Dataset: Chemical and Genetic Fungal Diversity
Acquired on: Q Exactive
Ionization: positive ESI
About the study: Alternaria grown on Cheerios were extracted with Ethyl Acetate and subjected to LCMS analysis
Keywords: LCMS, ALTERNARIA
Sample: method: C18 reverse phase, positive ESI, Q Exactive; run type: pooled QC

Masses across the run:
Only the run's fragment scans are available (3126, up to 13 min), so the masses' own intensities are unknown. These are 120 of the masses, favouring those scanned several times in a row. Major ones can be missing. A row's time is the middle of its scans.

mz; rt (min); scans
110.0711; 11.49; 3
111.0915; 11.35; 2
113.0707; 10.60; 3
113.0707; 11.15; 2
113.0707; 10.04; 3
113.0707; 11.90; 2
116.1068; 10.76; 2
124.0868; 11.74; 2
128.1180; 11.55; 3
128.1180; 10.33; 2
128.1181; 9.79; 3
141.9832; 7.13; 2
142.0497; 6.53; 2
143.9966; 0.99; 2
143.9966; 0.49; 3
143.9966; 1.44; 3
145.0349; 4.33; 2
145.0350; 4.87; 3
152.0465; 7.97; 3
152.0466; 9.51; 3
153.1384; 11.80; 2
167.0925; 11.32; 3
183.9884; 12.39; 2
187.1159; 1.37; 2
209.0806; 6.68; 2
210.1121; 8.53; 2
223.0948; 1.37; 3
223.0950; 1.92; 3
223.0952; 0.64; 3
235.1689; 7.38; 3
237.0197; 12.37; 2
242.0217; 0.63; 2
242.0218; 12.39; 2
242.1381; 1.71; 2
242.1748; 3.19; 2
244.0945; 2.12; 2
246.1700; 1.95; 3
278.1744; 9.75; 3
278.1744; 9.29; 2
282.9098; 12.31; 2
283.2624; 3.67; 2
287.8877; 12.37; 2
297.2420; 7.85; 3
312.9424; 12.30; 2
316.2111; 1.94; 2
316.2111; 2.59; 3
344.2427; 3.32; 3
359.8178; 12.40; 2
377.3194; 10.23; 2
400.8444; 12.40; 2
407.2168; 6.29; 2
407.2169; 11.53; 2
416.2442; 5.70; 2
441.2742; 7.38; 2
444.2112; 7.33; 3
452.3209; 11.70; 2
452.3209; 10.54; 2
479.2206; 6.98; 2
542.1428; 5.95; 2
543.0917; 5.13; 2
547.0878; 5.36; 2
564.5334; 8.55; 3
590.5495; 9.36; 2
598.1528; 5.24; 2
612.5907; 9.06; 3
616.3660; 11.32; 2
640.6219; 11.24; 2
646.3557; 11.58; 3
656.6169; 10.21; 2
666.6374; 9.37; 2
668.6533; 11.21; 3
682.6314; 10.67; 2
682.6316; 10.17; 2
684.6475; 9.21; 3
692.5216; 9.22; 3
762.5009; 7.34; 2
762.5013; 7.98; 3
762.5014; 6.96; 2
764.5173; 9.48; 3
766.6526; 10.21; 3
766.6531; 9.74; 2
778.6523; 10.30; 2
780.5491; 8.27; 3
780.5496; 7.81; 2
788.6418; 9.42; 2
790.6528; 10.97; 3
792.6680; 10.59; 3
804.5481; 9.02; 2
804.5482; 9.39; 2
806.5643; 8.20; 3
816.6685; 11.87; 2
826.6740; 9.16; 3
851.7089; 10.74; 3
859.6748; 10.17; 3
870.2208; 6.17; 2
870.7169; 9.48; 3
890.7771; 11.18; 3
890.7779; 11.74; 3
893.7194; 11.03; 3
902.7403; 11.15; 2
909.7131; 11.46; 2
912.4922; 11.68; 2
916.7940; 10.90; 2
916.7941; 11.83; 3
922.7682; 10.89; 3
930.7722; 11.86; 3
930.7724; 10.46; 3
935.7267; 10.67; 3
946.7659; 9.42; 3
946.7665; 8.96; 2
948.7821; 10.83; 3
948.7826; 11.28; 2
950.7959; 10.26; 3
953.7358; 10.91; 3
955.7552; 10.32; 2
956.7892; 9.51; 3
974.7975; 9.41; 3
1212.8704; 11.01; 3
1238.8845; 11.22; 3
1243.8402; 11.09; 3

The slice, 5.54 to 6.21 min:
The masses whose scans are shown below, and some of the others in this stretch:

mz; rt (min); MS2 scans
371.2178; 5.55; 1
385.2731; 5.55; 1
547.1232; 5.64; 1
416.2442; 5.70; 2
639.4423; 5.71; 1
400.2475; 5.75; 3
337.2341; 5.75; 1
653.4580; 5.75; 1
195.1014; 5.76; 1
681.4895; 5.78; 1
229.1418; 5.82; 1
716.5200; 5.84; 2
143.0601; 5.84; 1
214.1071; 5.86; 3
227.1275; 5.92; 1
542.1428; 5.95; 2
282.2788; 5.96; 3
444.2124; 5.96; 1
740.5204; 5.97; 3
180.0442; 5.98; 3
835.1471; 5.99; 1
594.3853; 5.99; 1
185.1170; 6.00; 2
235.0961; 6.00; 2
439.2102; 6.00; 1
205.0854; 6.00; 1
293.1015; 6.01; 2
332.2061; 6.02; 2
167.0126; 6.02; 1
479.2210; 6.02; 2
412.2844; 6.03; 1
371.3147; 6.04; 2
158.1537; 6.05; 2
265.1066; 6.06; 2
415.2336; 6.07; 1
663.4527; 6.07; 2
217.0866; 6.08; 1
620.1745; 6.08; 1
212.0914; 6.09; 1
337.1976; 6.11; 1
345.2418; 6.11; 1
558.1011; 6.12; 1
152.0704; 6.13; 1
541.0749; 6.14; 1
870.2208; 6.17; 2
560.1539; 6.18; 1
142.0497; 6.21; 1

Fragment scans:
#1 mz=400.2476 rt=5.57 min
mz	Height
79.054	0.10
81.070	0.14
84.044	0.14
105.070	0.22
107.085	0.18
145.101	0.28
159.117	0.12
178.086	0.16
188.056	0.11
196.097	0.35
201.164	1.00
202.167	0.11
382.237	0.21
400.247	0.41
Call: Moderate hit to Altersetin, CC=CC=CC1C=CC2CC(C)CCC2C1(C)C(O)=C1C(=O)C(C(C)O)N=C1O; C24H33NO4 as [M+H]+. The formula is firmer than the structure. The isomer CC=CC=CC1C=CC2CC(C)CCC2C1(C)C(=O)c1c(O)[nH]c(C(C)O)c1O fits about as well.
Annotated peaks:
- m/z 79.054 C6H7+
- m/z 81.070 C6H9+
- m/z 84.044 C4H6NO+
- m/z 105.070 C8H9+
- m/z 107.085 C8H11+
- m/z 145.101 C11H13+
- m/z 159.117 C12H15+
- m/z 178.086 C10H12NO2+
- m/z 196.097 C10H14NO3+
- m/z 201.164 C15H21+
- m/z 382.237 C24H32NO3+ (loss of H2O)
- m/z 400.247 precursor

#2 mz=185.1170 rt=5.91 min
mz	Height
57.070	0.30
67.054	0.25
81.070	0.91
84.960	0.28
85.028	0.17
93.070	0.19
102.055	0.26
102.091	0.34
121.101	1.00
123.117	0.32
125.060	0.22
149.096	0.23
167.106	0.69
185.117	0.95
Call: C10H17O3+; most likely C10H16O3 as [M+H]+. No structure assigned. Estimated probability 0.91.
Annotated peaks:
- m/z 57.070 C4H9+
- m/z 67.054 C5H7+
- m/z 81.070 C6H9+
- m/z 85.028 C4H5O2+
- m/z 93.070 C7H9+ (loss of C3H8O3)
- m/z 121.101 C9H13+ (loss of CH2O2 + H2O)
- m/z 123.117 C9H15+ (loss of CH2O3)
- m/z 125.060 C7H9O2+ (loss of C3H8O)
- m/z 149.096 C10H13O+ (loss of 2 H2O)
- m/z 167.106 C10H15O2+ (loss of H2O)
- m/z 185.117 precursor

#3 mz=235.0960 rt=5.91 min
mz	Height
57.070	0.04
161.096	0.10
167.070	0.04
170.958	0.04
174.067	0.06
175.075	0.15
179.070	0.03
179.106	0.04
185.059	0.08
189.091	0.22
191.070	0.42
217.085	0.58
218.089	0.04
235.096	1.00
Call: C13H15O4+; most likely C13H14O4 as [M+H]+. No structure assigned. Estimated probability 0.84.
Annotated peaks:
- m/z 57.070 C4H9+
- m/z 161.096 C11H13O+ (loss of C2H2O3)
- m/z 167.070 C9H11O3+ (loss of C4H4O)
- m/z 174.067 C11H10O2+•
- m/z 175.075 C11H11O2+ (loss of C2H4O2)
- m/z 179.070 C10H11O3+ (loss of C3H4O)
- m/z 179.106 C11H15O2+ (loss of C2O2)
- m/z 185.059 C12H9O2+
- m/z 189.091 C12H13O2+ (loss of CH2O2)
- m/z 191.070 C11H11O3+ (loss of C2H4O)
- m/z 217.085 C13H13O3+ (loss of H2O)
- m/z 235.096 precursor

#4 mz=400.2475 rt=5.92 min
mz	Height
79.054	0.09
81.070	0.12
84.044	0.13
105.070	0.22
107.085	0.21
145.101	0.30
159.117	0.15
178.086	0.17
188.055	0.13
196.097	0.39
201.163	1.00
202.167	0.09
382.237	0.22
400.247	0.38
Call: Neutral formula C24H33NO4 ([M+H]+); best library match Altersetin, SMILES CC=CC=CC1C=CC2CC(C)CCC2C1(C)C(O)=C1C(=O)C(C(C)O)N=C1O. Alternative with the same formula: CC=CC=CC1C=CC2CC(C)CCC2C1(C)C(=O)c1c(O)[nH]c(C(C)O)c1O.
Annotated peaks:
- m/z 79.054 C6H7+
- m/z 81.070 C6H9+
- m/z 84.044 C4H6NO+
- m/z 105.070 C8H9+
- m/z 107.085 C8H11+
- m/z 145.101 C11H13+
- m/z 159.117 C12H15+
- m/z 178.086 C10H12NO2+
- m/z 196.097 C10H14NO3+
- m/z 201.163 C15H21+
- m/z 382.237 C24H32NO3+ (loss of H2O)
- m/z 400.247 precursor

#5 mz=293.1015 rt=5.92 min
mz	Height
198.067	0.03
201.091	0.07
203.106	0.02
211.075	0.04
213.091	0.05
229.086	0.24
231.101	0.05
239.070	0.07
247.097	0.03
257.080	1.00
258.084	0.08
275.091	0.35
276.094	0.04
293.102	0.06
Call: [M+H]+ of Altenuene (C15H16O6); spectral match. COc1cc(O)c2c(c1)C1=CC(O)C(O)CC1(C)OC2=O.
Annotated peaks:
- m/z 201.091 C13H13O2+ (loss of C2H4O4)
- m/z 203.106 C13H15O2+ (loss of C2H2O4)
- m/z 211.075 C14H11O2+
- m/z 213.091 C14H13O2+ (loss of CH4O4)
- m/z 229.086 C14H13O3+ (loss of CH2O2 + H2O)
- m/z 231.101 C14H15O3+ (loss of CH2O3)
- m/z 239.070 C15H11O3+ (loss of 3 H2O)
- m/z 247.097 C14H15O4+ (loss of CH2O2)
- m/z 257.080 C15H13O4+ (loss of 2 H2O)
- m/z 275.091 C15H15O5+ (loss of H2O)
- m/z 293.102 precursor

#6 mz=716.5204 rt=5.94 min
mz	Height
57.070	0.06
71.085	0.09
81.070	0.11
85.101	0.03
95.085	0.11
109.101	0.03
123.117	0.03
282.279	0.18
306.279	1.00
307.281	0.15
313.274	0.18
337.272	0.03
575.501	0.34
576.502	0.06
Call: [M+H]+ of PE 34:2, C39H74NO8P (rule-based lipid annotation).
Annotated peaks:
- m/z 57.070 C4H9+
- m/z 71.085 C5H11+
- m/z 81.070 C6H9+
- m/z 95.085 C7H11+
- m/z 282.279 C18H36NO+
- m/z 306.279 C20H36NO+
- m/z 313.274 C19H37O3+
- m/z 575.501 C37H67O4+

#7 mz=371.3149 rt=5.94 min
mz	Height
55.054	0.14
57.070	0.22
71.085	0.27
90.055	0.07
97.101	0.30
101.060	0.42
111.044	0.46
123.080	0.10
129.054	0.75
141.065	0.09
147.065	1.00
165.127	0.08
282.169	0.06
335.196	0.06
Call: Level 3: C22H42O4 | [M+H]+ | Di(2-ethylhexyl) adipate or isomer | CCCCC(CC)COC(=O)CCCCC(=O)OCC(CC)CCCC.
Annotated peaks:
- m/z 55.054 C4H7+
- m/z 57.070 C4H9+
- m/z 71.085 C5H11+
- m/z 101.060 C5H9O2+
- m/z 111.044 C6H7O2+
- m/z 129.054 C6H9O3+
- m/z 147.065 C6H11O4+

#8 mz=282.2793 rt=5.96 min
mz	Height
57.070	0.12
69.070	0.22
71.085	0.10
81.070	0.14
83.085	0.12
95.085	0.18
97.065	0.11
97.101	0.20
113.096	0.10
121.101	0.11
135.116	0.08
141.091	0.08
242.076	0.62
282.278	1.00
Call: Ion formula C18H36NO+; adduct and structure open. Estimated probability 0.99. Class: Fatty Acyls.
Annotated peaks:
- m/z 57.070 C4H9+
- m/z 69.070 C5H9+
- m/z 71.085 C5H11+
- m/z 81.070 C6H9+
- m/z 83.085 C6H11+
- m/z 95.085 C7H11+
- m/z 97.065 C6H9O+
- m/z 97.101 C7H13+
- m/z 113.096 C7H13O+
- m/z 121.101 C9H13+
- m/z 135.116 C10H15+
- m/z 282.278 precursor

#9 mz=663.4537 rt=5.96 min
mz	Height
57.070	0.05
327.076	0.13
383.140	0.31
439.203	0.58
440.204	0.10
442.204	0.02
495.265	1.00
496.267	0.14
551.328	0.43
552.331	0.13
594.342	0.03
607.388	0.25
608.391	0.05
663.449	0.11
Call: Tris(2,4-di-tert-butylphenyl)phosphate, C42H63O4P, [M+H]+, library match (level 2). SMILES CC(C)(C)c1ccc(OP(=O)(Oc2ccc(C(C)(C)C)cc2C(C)(C)C)Oc2ccc(C(C)(C)C)cc2C(C)(C)C)c(C(C)(C)C)c1.
Annotated peaks:
- m/z 383.140 C22H24O4P+
- m/z 439.203 C26H32O4P+
- m/z 495.265 C30H40O4P+
- m/z 551.328 C34H48O4P+
- m/z 607.388 C38H56O4P+ (loss of C4H8)
- m/z 663.449 precursor

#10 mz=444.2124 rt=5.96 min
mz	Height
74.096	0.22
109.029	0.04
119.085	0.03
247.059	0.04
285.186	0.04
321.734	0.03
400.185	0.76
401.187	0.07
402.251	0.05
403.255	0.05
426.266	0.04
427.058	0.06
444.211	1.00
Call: Tentative formulas, best first: C23H30N3O6+ 0.55. If right, neutral C23H29N3O6, [M+H]+. Assuming C23H30N3O6+: assigned product ions: 400.185 C21H26N3O5+, 247.059 C13H11O5+, 119.085 C9H11+, 109.029 C6H5O2+, 74.096 C4H12N+.

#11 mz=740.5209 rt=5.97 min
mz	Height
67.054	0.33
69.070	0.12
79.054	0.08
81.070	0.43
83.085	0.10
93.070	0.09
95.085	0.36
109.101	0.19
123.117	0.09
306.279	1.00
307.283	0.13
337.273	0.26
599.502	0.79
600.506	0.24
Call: phosphatidylethanolamine; PE 36:4; C41H74NO8P; [M+H]+.
Annotated peaks:
- m/z 67.054 C5H7+
- m/z 69.070 C5H9+
- m/z 79.054 C6H7+
- m/z 81.070 C6H9+
- m/z 83.085 C6H11+
- m/z 93.070 C7H9+
- m/z 95.085 C7H11+
- m/z 109.101 C8H13+
- m/z 123.117 C9H15+
- m/z 306.279 C20H36NO+
- m/z 337.273 C21H37O3+
- m/z 599.502 C39H67O4+

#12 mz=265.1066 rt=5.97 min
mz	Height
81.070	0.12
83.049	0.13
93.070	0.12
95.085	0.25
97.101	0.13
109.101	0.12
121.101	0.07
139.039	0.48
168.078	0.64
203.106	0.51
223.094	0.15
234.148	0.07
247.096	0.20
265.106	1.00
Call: Ion formula C14H17O5+; adduct and structure open. Estimated probability 1.00.
Annotated peaks:
- m/z 81.070 C6H9+
- m/z 83.049 C5H7O+
- m/z 93.070 C7H9+
- m/z 95.085 C7H11+
- m/z 97.101 C7H13+
- m/z 109.101 C8H13+
- m/z 121.101 C9H13+
- m/z 139.039 C7H7O3+
- m/z 168.078 C9H12O3+•
- m/z 203.106 C13H15O2+ (loss of CH2O3)
- m/z 247.096 C14H15O4+ (loss of H2O)
- m/z 265.106 precursor

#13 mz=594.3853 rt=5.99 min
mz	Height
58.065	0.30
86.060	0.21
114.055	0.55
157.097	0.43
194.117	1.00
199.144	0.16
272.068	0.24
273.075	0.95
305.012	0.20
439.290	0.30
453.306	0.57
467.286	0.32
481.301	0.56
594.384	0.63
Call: C30H52N5O7+; most likely C30H51N5O7 as [M+H]+. No structure assigned. Estimated probability 0.94.
Annotated peaks:
- m/z 58.065 C3H8N+
- m/z 86.060 C4H8NO+
- m/z 114.055 C5H8NO2+
- m/z 157.097 C7H13N2O2+
- m/z 194.117 C11H16NO2+
- m/z 199.144 C10H19N2O2+
- m/z 273.075 C15H13O5+
- m/z 439.290 C22H39N4O5+
- m/z 453.306 C23H41N4O5+
- m/z 467.286 C23H39N4O6+
- m/z 481.301 C24H41N4O6+
- m/z 594.384 precursor
Possible structures for C30H51N5O7 [M+H]+ (probability):
- Destruxin B, CCC(C)C1N=C(O)C2CCCN2C(=O)C(CC(C)C)OC(=O)CCN=C(O)C(C)N(C)C(=O)C(C(C)C)N(C)C1=O, p=0.10
- Bursaphelocide-B, CCC(C)C1N=C(O)C2CCCN2C(=O)C(C(C)CC)OC(=O)CCN=C(O)C(C)N(C)C(=O)C(C(C)C)N(C)C1=O, p=0.05
- other, p=0.85

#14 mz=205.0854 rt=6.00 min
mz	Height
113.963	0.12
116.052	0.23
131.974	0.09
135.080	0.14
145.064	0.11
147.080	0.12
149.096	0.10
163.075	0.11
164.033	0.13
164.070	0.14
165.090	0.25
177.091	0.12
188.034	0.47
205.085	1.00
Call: Ion formula probably C12H13O3+. Estimated probability 0.86.
Annotated peaks:
- m/z 135.080 C9H11O+ (loss of C3H2O2)
- m/z 145.064 C10H9O+ (loss of C2H4O2)
- m/z 147.080 C10H11O+ (loss of C2H2O2)
- m/z 149.096 C10H13O+ (loss of C2O2)
- m/z 163.075 C10H11O2+ (loss of C2H2O)
- m/z 177.091 C11H13O2+ (loss of CO)
- m/z 205.085 precursor

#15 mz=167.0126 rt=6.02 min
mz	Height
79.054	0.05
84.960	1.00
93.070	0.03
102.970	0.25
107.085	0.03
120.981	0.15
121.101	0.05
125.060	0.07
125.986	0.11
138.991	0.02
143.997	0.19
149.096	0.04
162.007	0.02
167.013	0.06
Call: Reads as inorganic or metal-containing ion. Estimated probability 0.80.

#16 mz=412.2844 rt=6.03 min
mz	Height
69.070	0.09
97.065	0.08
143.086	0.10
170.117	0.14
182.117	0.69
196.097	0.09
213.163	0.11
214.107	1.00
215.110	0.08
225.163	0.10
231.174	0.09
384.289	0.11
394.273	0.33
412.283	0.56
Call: Ion formula C26H38NO3+; adduct and structure open. Estimated probability 0.99. Class: Prenol lipids.
Annotated peaks:
- m/z 69.070 C5H9+
- m/z 97.065 C6H9O+
- m/z 143.086 C11H11+
- m/z 170.117 C9H16NO2+
- m/z 182.117 C10H16NO2+
- m/z 196.097 C10H14NO3+
- m/z 213.163 C16H21+
- m/z 225.163 C17H21+
- m/z 231.174 C16H23O+
- m/z 384.289 C25H38NO2+ (loss of CO)
- m/z 394.273 C26H36NO2+ (loss of H2O)
- m/z 412.283 precursor

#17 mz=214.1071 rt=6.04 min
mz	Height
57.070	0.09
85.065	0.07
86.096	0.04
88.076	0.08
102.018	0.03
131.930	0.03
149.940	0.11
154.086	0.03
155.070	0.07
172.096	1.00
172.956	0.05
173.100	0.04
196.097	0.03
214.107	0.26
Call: C10H16NO4+; most likely C10H15NO4 as [M+H]+. No structure assigned. Estimated probability 0.86.
Annotated peaks:
- m/z 57.070 C4H9+
- m/z 85.065 C5H9O+
- m/z 86.096 C5H12N+
- m/z 88.076 C4H10NO+
- m/z 155.070 C8H11O3+ (loss of C2H5NO)
- m/z 172.096 C8H14NO3+ (loss of C2H2O)
- m/z 214.107 precursor

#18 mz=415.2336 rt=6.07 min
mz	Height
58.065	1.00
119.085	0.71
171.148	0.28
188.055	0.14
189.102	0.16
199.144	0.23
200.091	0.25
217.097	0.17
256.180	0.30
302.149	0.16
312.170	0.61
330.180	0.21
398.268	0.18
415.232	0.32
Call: [M+H]+ of C22H30N4O4; a weak lead is Tentoxin, CC(C)CC1NC(=O)C(C)N(C)C(=O)CNC(=O)C(=Cc2ccccc2)N(C)C1=O or something close to it. Estimated probability 0.69.
Annotated peaks:
- m/z 58.065 C3H8N+
- m/z 119.085 C9H11+
- m/z 171.148 C9H19N2O+
- m/z 189.102 C11H13N2O+
- m/z 199.144 C10H19N2O2+
- m/z 200.091 C9H14NO4+
- m/z 217.097 C12H13N2O2+
- m/z 256.180 C16H22N3+
- m/z 302.149 C16H20N3O3+
- m/z 312.170 C18H22N3O2+
- m/z 330.180 C18H24N3O3+ (loss of C4H7NO)
- m/z 415.232 precursor

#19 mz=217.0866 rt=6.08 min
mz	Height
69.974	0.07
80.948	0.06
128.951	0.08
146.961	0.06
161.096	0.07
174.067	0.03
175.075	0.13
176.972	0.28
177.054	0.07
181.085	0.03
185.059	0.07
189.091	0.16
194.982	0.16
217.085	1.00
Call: Ion formula probably C13H13O3+. This ion alone may not settle the call.

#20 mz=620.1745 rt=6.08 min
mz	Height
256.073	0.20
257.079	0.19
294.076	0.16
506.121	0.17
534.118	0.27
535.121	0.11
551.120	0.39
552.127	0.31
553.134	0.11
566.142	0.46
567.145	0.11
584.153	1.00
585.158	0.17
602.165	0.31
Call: Losses from the precursor: H2O to 602.165, 2 H2O to 584.153, 3 H2O to 566.142.

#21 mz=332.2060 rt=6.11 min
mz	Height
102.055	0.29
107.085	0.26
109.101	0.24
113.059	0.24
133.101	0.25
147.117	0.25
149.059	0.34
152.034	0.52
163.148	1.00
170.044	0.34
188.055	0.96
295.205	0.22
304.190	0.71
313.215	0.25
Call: Ion formula probably C16H30NO6+. This spectrum alone may not be enough to confirm it. Estimated probability 0.58.
Annotated peaks:
- m/z 107.085 C8H11+
- m/z 109.101 C8H13+
- m/z 113.059 C6H9O2+
- m/z 133.101 C10H13+
- m/z 147.117 C11H15+
- m/z 149.059 C9H9O2+
- m/z 152.034 C7H6NO3+
- m/z 163.148 C12H19+
- m/z 170.044 C7H8NO4+
- m/z 188.055 C7H10NO5+

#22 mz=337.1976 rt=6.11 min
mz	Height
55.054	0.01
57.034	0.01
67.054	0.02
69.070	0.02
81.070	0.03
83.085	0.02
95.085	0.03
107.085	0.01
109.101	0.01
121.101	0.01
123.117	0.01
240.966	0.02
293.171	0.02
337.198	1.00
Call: [M+H]+ of C15H24N6O3, probably C1CN(c2nc(N3CCOCC3)nc(N3CCOCC3)n2)CCO1. A better scan would help confirm this. Estimated probability 0.72.
Annotated peaks:
- m/z 55.054 C4H7+
- m/z 57.034 C3H5O+
- m/z 67.054 C5H7+
- m/z 69.070 C5H9+
- m/z 81.070 C6H9+
- m/z 83.085 C6H11+
- m/z 95.085 C7H11+
- m/z 107.085 C8H11+
- m/z 109.101 C8H13+
- m/z 121.101 C9H13+
- m/z 123.117 C9H15+
- m/z 293.171 C13H21N6O2+ (loss of C2H4O)
- m/z 337.198 precursor
Possible structures for C15H24N6O3 [M+H]+ (probability):
- C1CN(c2nc(N3CCOCC3)nc(N3CCOCC3)n2)CCO1, p=0.72
- other, p=0.28

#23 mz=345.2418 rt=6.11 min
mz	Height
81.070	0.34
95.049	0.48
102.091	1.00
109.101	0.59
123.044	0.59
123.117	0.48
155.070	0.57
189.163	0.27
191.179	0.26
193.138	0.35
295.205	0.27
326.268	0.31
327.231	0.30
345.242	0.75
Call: Ion formula C22H33O3+; adduct and structure open. Estimated probability 0.98.
Annotated peaks:
- m/z 81.070 C6H9+
- m/z 95.049 C6H7O+
- m/z 109.101 C8H13+
- m/z 123.044 C7H7O2+
- m/z 123.117 C9H15+
- m/z 155.070 C8H11O3+
- m/z 189.163 C14H21+
- m/z 191.179 C14H23+
- m/z 295.205 C21H27O+
- m/z 327.231 C22H31O2+ (loss of H2O)
- m/z 345.242 precursor

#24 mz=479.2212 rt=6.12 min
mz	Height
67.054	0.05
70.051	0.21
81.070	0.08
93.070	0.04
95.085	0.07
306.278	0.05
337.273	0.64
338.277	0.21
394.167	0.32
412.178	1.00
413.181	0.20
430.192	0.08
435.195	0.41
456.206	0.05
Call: Small ions: 95.085 C7H11+, 81.070 C6H9+.

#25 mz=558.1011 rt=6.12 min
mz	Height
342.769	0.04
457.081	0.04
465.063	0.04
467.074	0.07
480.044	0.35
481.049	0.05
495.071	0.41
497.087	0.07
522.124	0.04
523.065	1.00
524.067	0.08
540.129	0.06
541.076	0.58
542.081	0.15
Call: C29H20NO11+; most likely C29H16O11 as [M+NH4]+. No structure assigned. A better scan would help confirm this. Estimated probability 0.86.
Annotated peaks:
- m/z 467.074 C27H15O8+ (loss of C2H5NO3)
- m/z 495.071 C28H15O9+ (loss of CH5NO2)
- m/z 497.087 C28H17O9+ (loss of CH3NO2)
- m/z 523.065 C29H15O10+ (loss of H2O + NH3)
- m/z 541.076 C29H17O11+ (loss of NH3)

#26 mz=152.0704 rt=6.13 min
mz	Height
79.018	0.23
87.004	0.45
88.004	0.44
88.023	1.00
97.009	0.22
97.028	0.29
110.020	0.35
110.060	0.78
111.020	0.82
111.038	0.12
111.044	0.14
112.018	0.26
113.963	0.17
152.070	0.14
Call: C8H10NO2+; most likely C8H9NO2 as [M+H]+. No structure assigned. Some main peaks are unassigned, so the spectrum may be mixed.

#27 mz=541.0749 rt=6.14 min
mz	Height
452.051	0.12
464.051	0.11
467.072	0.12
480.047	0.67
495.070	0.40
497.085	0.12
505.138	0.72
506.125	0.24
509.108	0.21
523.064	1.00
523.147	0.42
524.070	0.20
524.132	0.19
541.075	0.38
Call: Comes out with scan 25, and the two masses fit one molecule, C29H16O11, as [M+NH4]+ there and [M+H]+ here. That would make the ion C29H17O11+.
Annotated peaks:
- m/z 495.070 C28H15O9+ (loss of CH2O2)
- m/z 497.085 C28H17O9+ (loss of CO2)
- m/z 523.064 C29H15O10+ (loss of H2O)
- m/z 541.075 precursor

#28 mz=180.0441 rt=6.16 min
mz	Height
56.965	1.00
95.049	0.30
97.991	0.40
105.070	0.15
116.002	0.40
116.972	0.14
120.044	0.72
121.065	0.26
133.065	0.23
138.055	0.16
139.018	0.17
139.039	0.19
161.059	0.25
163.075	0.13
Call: Likely calcium adduct ion: CaC6H10N3O+. A better scan would help confirm this. Estimated probability 0.92.

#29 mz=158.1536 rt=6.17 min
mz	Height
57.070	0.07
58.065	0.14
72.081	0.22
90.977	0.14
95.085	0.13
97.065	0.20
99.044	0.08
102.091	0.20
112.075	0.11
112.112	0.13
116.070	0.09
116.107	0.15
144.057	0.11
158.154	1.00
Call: C9H20NO+; most likely C9H19NO as [M+H]+. No structure assigned. Estimated probability 0.84.
Annotated peaks:
- m/z 57.070 C4H9+
- m/z 58.065 C3H8N+
- m/z 72.081 C4H10N+ (loss of C5H10O)
- m/z 95.085 C7H11+
- m/z 102.091 C5H12NO+ (loss of C4H8)
- m/z 112.112 C7H14N+ (loss of C2H6O)
- m/z 116.107 C6H14NO+ (loss of C3H6)
- m/z 158.154 precursor

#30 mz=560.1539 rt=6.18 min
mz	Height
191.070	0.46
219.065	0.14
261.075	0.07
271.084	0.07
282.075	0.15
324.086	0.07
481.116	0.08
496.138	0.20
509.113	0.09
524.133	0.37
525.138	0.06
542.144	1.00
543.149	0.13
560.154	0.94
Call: [M+H]+ of C30H25NO10; a weak lead is COc1cc(O)c2c(c1)C1=CC3=Nc4cc(C)c(-c5cc(OC)cc(O)c5C(=O)O)cc4OC3(O)CC1(C)OC2=O or something close to it. Estimated probability 0.52.
Annotated peaks:
- m/z 191.070 C11H11O3+
- m/z 219.065 C12H11O4+
- m/z 261.075 C14H13O5+
- m/z 282.075 C16H12NO4+
- m/z 324.086 C18H14NO5+
- m/z 496.138 C29H22NO7+ (loss of CH2O2 + H2O)
- m/z 524.133 C30H22NO8+ (loss of 2 H2O)
- m/z 542.144 C30H24NO9+ (loss of H2O)
- m/z 560.154 precursor
Possible structures for C30H25NO10 [M+H]+ (probability):
- COc1cc(O)c2c(c1)C1=CC3=Nc4cc(C)c(-c5cc(OC)cc(O)c5C(=O)O)cc4OC3(O)CC1(C)OC2=O, p=0.41
- other, p=0.59

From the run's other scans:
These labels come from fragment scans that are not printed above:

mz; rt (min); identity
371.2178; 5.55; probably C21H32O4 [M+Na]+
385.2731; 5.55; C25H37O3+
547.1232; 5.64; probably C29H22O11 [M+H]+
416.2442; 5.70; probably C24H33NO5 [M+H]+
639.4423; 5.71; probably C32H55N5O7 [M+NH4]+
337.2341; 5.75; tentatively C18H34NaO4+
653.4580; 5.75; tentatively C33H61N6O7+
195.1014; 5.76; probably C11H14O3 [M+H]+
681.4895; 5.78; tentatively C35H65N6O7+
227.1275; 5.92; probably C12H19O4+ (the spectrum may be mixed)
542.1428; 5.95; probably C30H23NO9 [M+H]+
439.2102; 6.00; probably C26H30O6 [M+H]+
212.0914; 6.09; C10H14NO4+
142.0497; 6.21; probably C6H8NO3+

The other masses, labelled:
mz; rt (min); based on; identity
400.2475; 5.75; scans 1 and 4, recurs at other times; putatively Altersetin or an isomer, C24H33NO4 [M+H]+ (perhaps background, or a peak's tail)
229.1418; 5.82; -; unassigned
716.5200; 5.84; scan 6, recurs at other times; PE 34:2, C39H74NO8P [M+H]+ (perhaps background, or a peak's tail)
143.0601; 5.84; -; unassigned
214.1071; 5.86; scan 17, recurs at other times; probably C10H15NO4 [M+H]+ (perhaps background, or a peak's tail)
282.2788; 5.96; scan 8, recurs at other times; C18H36NO+ (perhaps background, or a peak's tail)
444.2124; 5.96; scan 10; unassigned
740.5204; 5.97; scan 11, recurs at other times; PE 36:4, C41H74NO8P [M+H]+ (perhaps background, or a peak's tail)
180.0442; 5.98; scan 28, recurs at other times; probably a calcium adduct ion (perhaps background, or a peak's tail)
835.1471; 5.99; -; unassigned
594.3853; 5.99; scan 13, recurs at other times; probably C30H51N5O7 [M+H]+ (perhaps background, or a peak's tail)
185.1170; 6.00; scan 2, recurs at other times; probably C10H16O3 [M+H]+ (perhaps background, or a peak's tail)
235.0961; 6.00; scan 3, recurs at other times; probably C13H14O4 [M+H]+ (perhaps background, or a peak's tail)
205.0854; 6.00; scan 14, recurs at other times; tentatively C12H13O3+ (perhaps background, or a peak's tail)
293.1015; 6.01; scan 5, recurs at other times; putatively Altenuene, C15H16O6 [M+H]+ (perhaps background, or a peak's tail)
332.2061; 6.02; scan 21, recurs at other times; tentatively C16H30NO6+ (perhaps background, or a peak's tail)
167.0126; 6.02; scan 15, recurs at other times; probably an inorganic or metal-containing ion (perhaps background, or a peak's tail)
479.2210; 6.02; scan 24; unassigned
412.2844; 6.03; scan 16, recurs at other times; C26H38NO3+ (perhaps background, or a peak's tail)
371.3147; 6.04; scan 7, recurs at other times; tentatively Di(2-ethylhexyl) adipate or an isomer, C22H42O4 [M+H]+, usually a lab contaminant (perhaps background, or a peak's tail)
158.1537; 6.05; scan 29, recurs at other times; probably C9H19NO [M+H]+ (perhaps background, or a peak's tail)
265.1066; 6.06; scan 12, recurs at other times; C14H17O5+ (perhaps background, or a peak's tail)
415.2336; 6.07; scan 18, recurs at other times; tentatively Tentoxin or an isomer, C22H30N4O4 [M+H]+ (perhaps background, or a peak's tail)
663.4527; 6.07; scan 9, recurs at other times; putatively Tris(2,4-di-tert-butylphenyl)phosphate, C42H63O4P [M+H]+, usually a lab contaminant (perhaps background, or a peak's tail)
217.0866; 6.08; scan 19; tentatively C13H13O3+
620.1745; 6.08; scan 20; unassigned
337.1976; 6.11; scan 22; likely C1CN(c2nc(N3CCOCC3)nc(N3CCOCC3)n2)CCO1, C15H24N6O3 [M+H]+, usually a lab contaminant
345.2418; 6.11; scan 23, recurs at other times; C22H33O3+ (perhaps background, or a peak's tail)
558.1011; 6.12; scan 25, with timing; probably [M+NH4]+ of the molecule that gives 541.0749 (C29H16O11)
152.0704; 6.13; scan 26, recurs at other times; probably C8H9NO2 [M+H]+ (the spectrum may be mixed) (perhaps background, or a peak's tail)
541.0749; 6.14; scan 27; probably C29H16O11 [M+H]+
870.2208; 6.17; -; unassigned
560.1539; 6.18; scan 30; tentatively COc1cc(O)c2c(c1)C1=CC3=Nc4cc(C)c(-c5cc(OC)cc(O)c5C(=O)O)cc4OC3(O)CC1(C)OC2=O or an isomer, C30H25NO10 [M+H]+

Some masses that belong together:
- At 6.14 min, 2 masses probably come from one molecule, C29H16O11: 541.0749 [M+H]+ and 558.1011 [M+NH4]+.